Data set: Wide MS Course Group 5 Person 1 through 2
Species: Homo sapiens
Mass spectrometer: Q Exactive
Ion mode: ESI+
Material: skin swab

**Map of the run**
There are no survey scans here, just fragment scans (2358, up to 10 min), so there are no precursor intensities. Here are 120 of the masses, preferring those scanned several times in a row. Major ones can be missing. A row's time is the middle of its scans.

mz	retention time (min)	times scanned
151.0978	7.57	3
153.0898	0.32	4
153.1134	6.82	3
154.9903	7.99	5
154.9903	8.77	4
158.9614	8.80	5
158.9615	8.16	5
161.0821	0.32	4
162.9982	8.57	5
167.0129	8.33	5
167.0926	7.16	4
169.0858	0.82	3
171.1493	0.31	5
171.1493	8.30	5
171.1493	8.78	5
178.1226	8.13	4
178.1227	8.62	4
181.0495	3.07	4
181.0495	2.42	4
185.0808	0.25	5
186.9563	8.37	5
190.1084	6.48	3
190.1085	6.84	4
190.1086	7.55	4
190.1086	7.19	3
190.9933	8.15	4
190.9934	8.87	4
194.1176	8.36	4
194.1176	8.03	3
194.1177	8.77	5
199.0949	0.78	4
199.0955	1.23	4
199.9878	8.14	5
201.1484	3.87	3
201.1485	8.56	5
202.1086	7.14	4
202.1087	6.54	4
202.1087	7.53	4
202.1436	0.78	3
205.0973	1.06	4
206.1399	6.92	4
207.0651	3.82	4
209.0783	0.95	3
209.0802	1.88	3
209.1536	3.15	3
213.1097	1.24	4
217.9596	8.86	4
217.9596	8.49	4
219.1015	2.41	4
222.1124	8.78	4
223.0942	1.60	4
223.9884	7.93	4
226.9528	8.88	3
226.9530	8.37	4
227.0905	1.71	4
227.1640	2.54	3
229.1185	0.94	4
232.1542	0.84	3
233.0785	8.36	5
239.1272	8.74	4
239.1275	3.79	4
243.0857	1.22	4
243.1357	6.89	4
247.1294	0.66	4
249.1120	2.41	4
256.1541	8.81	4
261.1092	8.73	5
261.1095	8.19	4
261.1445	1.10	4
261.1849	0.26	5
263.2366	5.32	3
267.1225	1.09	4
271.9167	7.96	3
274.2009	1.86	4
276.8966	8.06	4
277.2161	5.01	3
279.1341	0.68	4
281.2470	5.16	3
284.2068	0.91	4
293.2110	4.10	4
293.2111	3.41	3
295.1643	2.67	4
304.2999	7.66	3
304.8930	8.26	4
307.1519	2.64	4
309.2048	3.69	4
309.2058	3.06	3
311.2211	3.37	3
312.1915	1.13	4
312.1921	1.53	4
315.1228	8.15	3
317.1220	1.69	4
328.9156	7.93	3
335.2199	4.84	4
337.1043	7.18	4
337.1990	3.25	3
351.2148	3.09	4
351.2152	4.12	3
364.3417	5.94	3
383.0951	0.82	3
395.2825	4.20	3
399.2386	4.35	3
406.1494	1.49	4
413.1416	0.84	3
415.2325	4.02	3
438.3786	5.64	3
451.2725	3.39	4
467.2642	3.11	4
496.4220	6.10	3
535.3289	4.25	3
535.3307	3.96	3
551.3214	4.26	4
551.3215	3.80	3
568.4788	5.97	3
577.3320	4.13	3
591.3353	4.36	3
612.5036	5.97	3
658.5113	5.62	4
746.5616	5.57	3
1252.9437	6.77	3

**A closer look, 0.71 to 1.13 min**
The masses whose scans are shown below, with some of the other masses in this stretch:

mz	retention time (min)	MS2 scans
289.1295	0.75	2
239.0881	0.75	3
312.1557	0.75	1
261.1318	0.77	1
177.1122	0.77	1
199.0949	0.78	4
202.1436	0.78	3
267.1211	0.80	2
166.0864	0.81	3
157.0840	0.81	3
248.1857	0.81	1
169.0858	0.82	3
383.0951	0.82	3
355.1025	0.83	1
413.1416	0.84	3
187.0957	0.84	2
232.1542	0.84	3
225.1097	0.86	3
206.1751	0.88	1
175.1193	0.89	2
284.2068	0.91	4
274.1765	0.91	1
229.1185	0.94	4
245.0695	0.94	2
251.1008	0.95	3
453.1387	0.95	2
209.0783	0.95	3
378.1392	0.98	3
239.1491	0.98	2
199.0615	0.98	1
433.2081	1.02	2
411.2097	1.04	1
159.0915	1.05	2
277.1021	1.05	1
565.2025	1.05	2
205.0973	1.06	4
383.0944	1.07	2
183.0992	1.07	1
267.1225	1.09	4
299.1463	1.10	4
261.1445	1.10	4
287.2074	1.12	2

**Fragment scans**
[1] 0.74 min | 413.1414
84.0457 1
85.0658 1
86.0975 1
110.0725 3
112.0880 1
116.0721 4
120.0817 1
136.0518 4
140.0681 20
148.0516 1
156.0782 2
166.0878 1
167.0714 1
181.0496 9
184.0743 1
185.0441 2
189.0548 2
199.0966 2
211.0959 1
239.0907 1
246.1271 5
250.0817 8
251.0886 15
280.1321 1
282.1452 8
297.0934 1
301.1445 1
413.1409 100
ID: Likely formula C17H26O10 ([M+Na]+, ion C17H26NaO10+).
Peak formulas, by exact mass: m/z 85.0658 C5H9O+; m/z 136.0518 C8H8O2+•; m/z 167.0714 C9H11O3+; m/z 181.0496 C9H9O4+; m/z 185.0441 C8H9O5+; m/z 189.0548 C11H9O3+; m/z 199.0966 C10H15O4+; m/z 211.0959 C11H15O4+; m/z 239.0907 C12H15O5+; m/z 250.0817 C11H15NaO5+•; m/z 251.0886 C11H16NaO5+; m/z 297.0934 C12H18NaO7+; m/z 413.1409 C17H26NaO10+ precursor
Candidates for C17H26O10 [M+Na]+, with the chance of each: 50% COc1cc(CC(O)CO)cc(OC)c1OC1OC(CO)C(O)C(O)C1O; 50% none of these

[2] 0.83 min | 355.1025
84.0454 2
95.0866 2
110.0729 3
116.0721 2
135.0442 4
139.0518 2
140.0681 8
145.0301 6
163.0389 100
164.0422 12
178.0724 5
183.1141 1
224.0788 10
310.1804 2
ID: [M+H]+ of C16H18O9; probably Chlorogenic Acid, O=C(C=Cc1ccc(O)c(O)c1)OC1CC(O)(C(=O)O)CC(O)C1O or a near isomer. This ion alone may not settle the call.
Peak formulas, by exact mass: m/z 163.0389 C9H7O3+

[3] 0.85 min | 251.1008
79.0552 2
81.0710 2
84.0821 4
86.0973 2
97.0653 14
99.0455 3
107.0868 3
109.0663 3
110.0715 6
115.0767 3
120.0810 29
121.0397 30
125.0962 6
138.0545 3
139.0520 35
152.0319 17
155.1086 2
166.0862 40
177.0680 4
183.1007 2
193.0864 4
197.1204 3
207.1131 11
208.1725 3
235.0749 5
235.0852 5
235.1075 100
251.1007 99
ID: Ion formula C10H16N2NaO4+; adduct and structure open. Likely class: Carboxylic acids and derivatives. This ion alone may not settle the call.
Peak formulas, by exact mass: m/z 97.0653 C6H9O+; m/z 120.0810 C8H10N+; m/z 121.0397 C6H5N2O+; m/z 152.0319 C5H7NNaO3+ (loss of C5H9NO); m/z 166.0862 C9H12NO2+ (loss of CH4NNaO2); m/z 251.1007 C10H16N2NaO4+ precursor

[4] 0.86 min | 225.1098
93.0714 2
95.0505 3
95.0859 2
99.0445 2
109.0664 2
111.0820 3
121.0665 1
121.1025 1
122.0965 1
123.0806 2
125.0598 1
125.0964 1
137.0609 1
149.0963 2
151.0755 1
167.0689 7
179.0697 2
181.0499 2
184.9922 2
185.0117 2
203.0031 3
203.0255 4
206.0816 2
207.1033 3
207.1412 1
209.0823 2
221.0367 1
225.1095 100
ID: Fragments with one fitting formula: 122.0965 C8H12N+, 99.0445 C5H7O2+, 95.0859 C7H11+. No confident formula. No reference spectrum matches.

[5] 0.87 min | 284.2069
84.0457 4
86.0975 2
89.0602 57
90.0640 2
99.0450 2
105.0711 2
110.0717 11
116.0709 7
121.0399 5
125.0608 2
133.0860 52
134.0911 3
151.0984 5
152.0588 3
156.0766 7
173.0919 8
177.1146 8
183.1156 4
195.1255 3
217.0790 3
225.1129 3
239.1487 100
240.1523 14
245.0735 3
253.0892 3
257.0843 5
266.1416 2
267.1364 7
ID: Best ion formula, uncertain: C12H30NO6+. The call may need more than this one scan.
Peak formulas, by exact mass: m/z 89.0602 C4H9O2+; m/z 133.0860 C6H13O3+; m/z 239.1487 C10H23O6+ (loss of C2H7N)

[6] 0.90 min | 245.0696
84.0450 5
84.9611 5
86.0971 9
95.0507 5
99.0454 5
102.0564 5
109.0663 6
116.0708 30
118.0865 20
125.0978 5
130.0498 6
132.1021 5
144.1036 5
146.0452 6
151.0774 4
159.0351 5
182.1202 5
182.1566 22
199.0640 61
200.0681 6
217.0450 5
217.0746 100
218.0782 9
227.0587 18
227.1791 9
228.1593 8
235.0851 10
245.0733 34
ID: Reads as metal adduct ion. This scan alone may not settle the call.

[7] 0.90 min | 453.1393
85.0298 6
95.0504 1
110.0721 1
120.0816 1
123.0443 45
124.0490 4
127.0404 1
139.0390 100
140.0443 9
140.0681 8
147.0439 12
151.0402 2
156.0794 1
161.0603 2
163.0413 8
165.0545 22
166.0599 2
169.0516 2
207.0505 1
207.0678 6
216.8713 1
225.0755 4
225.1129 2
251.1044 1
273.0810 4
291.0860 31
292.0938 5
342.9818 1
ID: Tentatively Catechin 7-O-glucopyranoside, OCC1OC(Oc2cc(O)c3c(c2)OC(c2ccc(O)c(O)c2)C(O)C3)C(O)C(O)C1O or a related isomer (C21H24O11, [M+H]+). Likely class: Flavonoids.
Peak formulas, by exact mass: m/z 123.0443 C7H7O2+; m/z 139.0390 C7H7O3+; m/z 147.0439 C9H7O2+; m/z 165.0545 C9H9O3+; m/z 273.0810 C8H17O10+; m/z 291.0860 C15H15O6+

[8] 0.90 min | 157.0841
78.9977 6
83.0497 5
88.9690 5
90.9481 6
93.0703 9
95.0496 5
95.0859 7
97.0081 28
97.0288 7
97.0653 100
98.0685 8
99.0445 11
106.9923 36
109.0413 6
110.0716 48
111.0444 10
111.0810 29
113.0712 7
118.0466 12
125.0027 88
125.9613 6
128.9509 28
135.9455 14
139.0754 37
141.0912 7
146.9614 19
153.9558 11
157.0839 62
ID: Best ion formula, uncertain: C6H14NaO3+. The call may need more than this one scan.

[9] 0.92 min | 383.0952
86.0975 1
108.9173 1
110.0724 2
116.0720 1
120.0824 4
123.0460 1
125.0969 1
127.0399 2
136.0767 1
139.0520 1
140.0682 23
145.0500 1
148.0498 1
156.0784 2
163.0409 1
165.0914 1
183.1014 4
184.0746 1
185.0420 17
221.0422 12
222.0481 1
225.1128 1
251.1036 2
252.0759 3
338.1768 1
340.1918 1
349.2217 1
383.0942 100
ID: Mass differences fit C6H10O5 to 221.0422. Fragments with one fitting formula: 136.0767 C8H10NO+, 127.0399 C6H7O3+. No confident formula. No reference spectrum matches.

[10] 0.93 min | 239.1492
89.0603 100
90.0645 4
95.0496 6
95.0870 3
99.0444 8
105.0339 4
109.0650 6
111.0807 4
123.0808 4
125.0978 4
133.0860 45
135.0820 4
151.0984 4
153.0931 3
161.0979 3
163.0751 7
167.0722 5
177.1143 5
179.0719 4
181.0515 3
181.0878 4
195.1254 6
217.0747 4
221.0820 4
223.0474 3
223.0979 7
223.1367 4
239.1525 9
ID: Likely formula C10H22O6 ([M+H]+, ion C10H23O6+).
Peak formulas, by exact mass: m/z 89.0603 C4H9O2+; m/z 95.0496 C6H7O+; m/z 99.0444 C5H7O2+; m/z 105.0339 C7H5O+; m/z 109.0650 C7H9O+; m/z 111.0807 C7H11O+; m/z 133.0860 C6H13O3+
Candidates for C10H22O6 [M+H]+, with the chance of each: 43% pentaethylene glycol, OCCOCCOCCOCCOCCO; 57% none of these

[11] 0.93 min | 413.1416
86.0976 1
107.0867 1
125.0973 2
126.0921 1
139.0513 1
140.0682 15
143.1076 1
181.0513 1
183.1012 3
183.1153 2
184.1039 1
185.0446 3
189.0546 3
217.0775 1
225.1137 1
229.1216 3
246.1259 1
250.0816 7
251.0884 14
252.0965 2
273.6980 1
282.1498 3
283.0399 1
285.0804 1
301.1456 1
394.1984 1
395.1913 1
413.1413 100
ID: Likely formula C17H26O10 ([M+Na]+, ion C17H26NaO10+).
Peak formulas, by exact mass: m/z 143.1076 C8H15O2+; m/z 183.1012 C10H15O3+; m/z 185.0446 C8H9O5+; m/z 189.0546 C11H9O3+; m/z 229.1216 C15H17O2+; m/z 250.0816 C11H15NaO5+•; m/z 251.0884 C11H16NaO5+; m/z 413.1413 C17H26NaO10+ precursor
Candidates for C17H26O10 [M+Na]+, with the chance of each: 48% COc1cc(CC(O)CO)cc(OC)c1OC1OC(CO)C(O)C(O)C1O; 52% none of these

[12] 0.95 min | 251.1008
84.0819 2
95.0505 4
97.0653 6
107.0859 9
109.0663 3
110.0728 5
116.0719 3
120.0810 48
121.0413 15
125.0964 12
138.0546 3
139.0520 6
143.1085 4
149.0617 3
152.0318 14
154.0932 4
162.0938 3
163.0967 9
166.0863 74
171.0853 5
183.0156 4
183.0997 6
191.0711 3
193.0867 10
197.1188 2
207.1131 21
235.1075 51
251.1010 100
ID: Fragments with one fitting formula: 120.0810 C8H10N+, 97.0653 C6H9O+. Possible markers: 120.0810 (phenylalanine immonium). No confident formula. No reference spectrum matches.

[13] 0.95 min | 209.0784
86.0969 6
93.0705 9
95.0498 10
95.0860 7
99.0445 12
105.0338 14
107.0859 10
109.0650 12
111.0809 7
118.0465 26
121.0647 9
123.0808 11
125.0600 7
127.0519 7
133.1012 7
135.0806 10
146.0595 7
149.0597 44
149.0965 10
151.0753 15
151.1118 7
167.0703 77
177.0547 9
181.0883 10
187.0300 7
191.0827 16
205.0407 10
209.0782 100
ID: Likely formula C9H14O4 ([M+Na]+, ion C9H14NaO4+). This ion alone may not settle the call.
Peak formulas, by exact mass: m/z 93.0705 C7H9+; m/z 95.0498 C6H7O+; m/z 95.0860 C7H11+; m/z 99.0445 C5H7O2+; m/z 105.0338 C7H5O+; m/z 107.0859 C8H11+; m/z 109.0650 C7H9O+; m/z 111.0809 C7H11O+ (loss of C2H3NaO3); m/z 121.0647 C8H9O+; m/z 125.0600 C7H9O2+ (loss of C2H5NaO2); m/z 135.0806 C9H11O+; m/z 149.0597 C9H9O2+; m/z 151.0753 C9H11O2+; m/z 167.0703 C9H11O3+; m/z 209.0782 C9H14NaO4+ precursor

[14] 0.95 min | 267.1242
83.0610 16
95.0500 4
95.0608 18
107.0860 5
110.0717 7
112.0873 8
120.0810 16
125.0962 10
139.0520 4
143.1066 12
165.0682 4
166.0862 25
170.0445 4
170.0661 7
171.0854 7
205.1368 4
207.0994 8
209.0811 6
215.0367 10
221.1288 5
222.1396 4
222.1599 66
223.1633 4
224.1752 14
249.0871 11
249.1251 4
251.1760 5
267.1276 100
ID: Fragments with one fitting formula: 120.0810 C8H10N+, 107.0860 C8H11+, 95.0608 C5H7N2+, 95.0500 C6H7O+, 83.0610 C4H7N2+. Possible markers: 120.0810 (phenylalanine immonium). No confident formula. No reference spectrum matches.

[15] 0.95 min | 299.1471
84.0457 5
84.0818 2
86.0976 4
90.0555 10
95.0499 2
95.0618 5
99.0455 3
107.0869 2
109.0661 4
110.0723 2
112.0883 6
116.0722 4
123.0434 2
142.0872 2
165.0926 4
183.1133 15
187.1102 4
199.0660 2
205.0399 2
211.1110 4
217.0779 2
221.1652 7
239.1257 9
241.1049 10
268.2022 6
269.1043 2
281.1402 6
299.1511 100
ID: Mass differences fit C2H4O2 to 239.1257. Fragments with one fitting formula: 142.0872 C7H12NO2+, 95.0499 C6H7O+, 90.0555 C3H8NO2+. No confident formula. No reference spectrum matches.

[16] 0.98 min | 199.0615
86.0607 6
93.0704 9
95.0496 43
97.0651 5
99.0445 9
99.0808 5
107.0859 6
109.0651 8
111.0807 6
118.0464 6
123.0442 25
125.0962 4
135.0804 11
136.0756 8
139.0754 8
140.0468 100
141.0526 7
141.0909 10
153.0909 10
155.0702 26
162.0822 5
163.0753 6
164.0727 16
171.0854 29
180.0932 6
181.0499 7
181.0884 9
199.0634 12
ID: Fragments with one fitting formula: 123.0442 C7H7O2+, 111.0807 C7H11O+, 109.0651 C7H9O+, 99.0445 C5H7O2+, 95.0496 C6H7O+, 93.0704 C7H9+. No confident formula. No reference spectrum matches.

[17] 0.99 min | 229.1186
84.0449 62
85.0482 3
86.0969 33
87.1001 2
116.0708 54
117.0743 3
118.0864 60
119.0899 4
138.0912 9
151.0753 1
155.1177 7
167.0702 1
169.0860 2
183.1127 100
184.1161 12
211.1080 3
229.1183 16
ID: Level 3: C10H16N2O4 | [M+H]+ | Pyroglutamylvaline or isomer | N(C(=O)C1CCC(=O)N1)C(C(=O)O)C(C)C. Class: Carboxylic acids and derivatives.
Peak formulas, by exact mass: m/z 84.0449 C4H6NO+; m/z 86.0969 C5H12N+; m/z 116.0708 C5H10NO2+; m/z 118.0864 C5H12NO2+; m/z 138.0912 C8H12NO+ (loss of C2H5NO3); m/z 155.1177 C8H15N2O+ (loss of C2H2O3); m/z 183.1127 C9H15N2O2+ (loss of CH2O2); m/z 211.1080 C10H15N2O3+ (loss of H2O); m/z 229.1183 C10H17N2O4+ precursor

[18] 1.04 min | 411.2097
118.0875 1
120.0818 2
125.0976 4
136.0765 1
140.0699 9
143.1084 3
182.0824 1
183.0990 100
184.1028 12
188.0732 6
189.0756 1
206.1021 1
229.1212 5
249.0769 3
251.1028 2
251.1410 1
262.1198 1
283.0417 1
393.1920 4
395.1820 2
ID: Best ion formula, uncertain: C24H31N2O2S+. Much of the strong signal is not assigned to this ion.

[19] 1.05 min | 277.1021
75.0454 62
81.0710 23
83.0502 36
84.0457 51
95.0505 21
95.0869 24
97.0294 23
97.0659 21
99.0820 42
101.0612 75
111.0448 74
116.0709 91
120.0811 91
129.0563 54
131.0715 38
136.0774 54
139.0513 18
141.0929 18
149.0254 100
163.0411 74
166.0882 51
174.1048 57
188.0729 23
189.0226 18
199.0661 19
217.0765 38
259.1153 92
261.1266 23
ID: Fragments with one fitting formula: 120.0811 C8H10N+, 116.0709 C5H10NO2+, 111.0448 C6H7O2+, 97.0294 C5H5O2+. Possible markers: 120.0811 (phenylalanine immonium). No confident formula. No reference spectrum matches.

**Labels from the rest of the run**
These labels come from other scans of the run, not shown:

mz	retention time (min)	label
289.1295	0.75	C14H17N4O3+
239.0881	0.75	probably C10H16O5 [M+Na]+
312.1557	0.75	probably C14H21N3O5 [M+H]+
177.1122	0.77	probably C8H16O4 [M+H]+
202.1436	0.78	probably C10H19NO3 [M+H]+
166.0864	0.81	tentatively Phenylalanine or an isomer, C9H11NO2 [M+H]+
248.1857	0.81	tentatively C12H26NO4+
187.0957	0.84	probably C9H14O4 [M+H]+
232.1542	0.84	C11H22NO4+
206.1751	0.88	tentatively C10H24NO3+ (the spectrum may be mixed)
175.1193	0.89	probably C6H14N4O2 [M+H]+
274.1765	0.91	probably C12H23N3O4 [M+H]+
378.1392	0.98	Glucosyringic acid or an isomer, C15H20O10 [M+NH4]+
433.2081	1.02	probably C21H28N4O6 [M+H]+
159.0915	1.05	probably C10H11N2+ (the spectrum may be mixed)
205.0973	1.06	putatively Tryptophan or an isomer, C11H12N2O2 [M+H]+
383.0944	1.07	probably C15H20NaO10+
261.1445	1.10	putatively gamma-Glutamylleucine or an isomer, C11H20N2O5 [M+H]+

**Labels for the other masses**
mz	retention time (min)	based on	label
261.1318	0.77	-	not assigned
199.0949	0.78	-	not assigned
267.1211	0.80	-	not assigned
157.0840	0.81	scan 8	tentatively C6H14NaO3+
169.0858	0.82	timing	probably [M+H-H2O]+ of the molecule that gives 187.0957 (C9H14O4)
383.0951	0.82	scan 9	not assigned
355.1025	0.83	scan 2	likely Chlorogenic Acid or an isomer, C16H18O9 [M+H]+
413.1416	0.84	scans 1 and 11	probably C17H26O10 [M+Na]+
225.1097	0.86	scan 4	not assigned
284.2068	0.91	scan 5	tentatively C12H30NO6+
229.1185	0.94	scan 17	tentatively Pyroglutamylvaline or an isomer, C10H16N2O4 [M+H]+
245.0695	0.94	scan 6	probably a metal adduct ion
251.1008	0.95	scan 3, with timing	probably [M+Na]+ of the molecule that gives 229.1185 (tentatively Pyroglutamylvaline or an isomer)
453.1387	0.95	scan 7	tentatively Catechin 7-O-glucopyranoside or an isomer, C21H24O11 [M+H]+
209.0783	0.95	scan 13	probably C9H14O4 [M+Na]+
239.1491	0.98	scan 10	probably C10H22O6 [M+H]+
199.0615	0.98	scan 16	not assigned
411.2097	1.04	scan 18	tentatively C24H31N2O2S+ (the spectrum may be mixed)
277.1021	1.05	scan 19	not assigned
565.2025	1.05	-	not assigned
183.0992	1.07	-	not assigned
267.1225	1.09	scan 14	not assigned
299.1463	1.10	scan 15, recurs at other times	not assigned (perhaps background, or a peak's tail)
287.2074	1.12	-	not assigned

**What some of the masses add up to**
- At 0.84 min, 2 masses probably come from one molecule, C9H14O4: 187.0957 [M+H]+ and 169.0858 [M+H-H2O]+.
- At 0.94 min, 2 masses probably come from one molecule, tentatively Pyroglutamylvaline or an isomer (C10H16N2O4): 229.1185 [M+H]+ and 251.1008 [M+Na]+.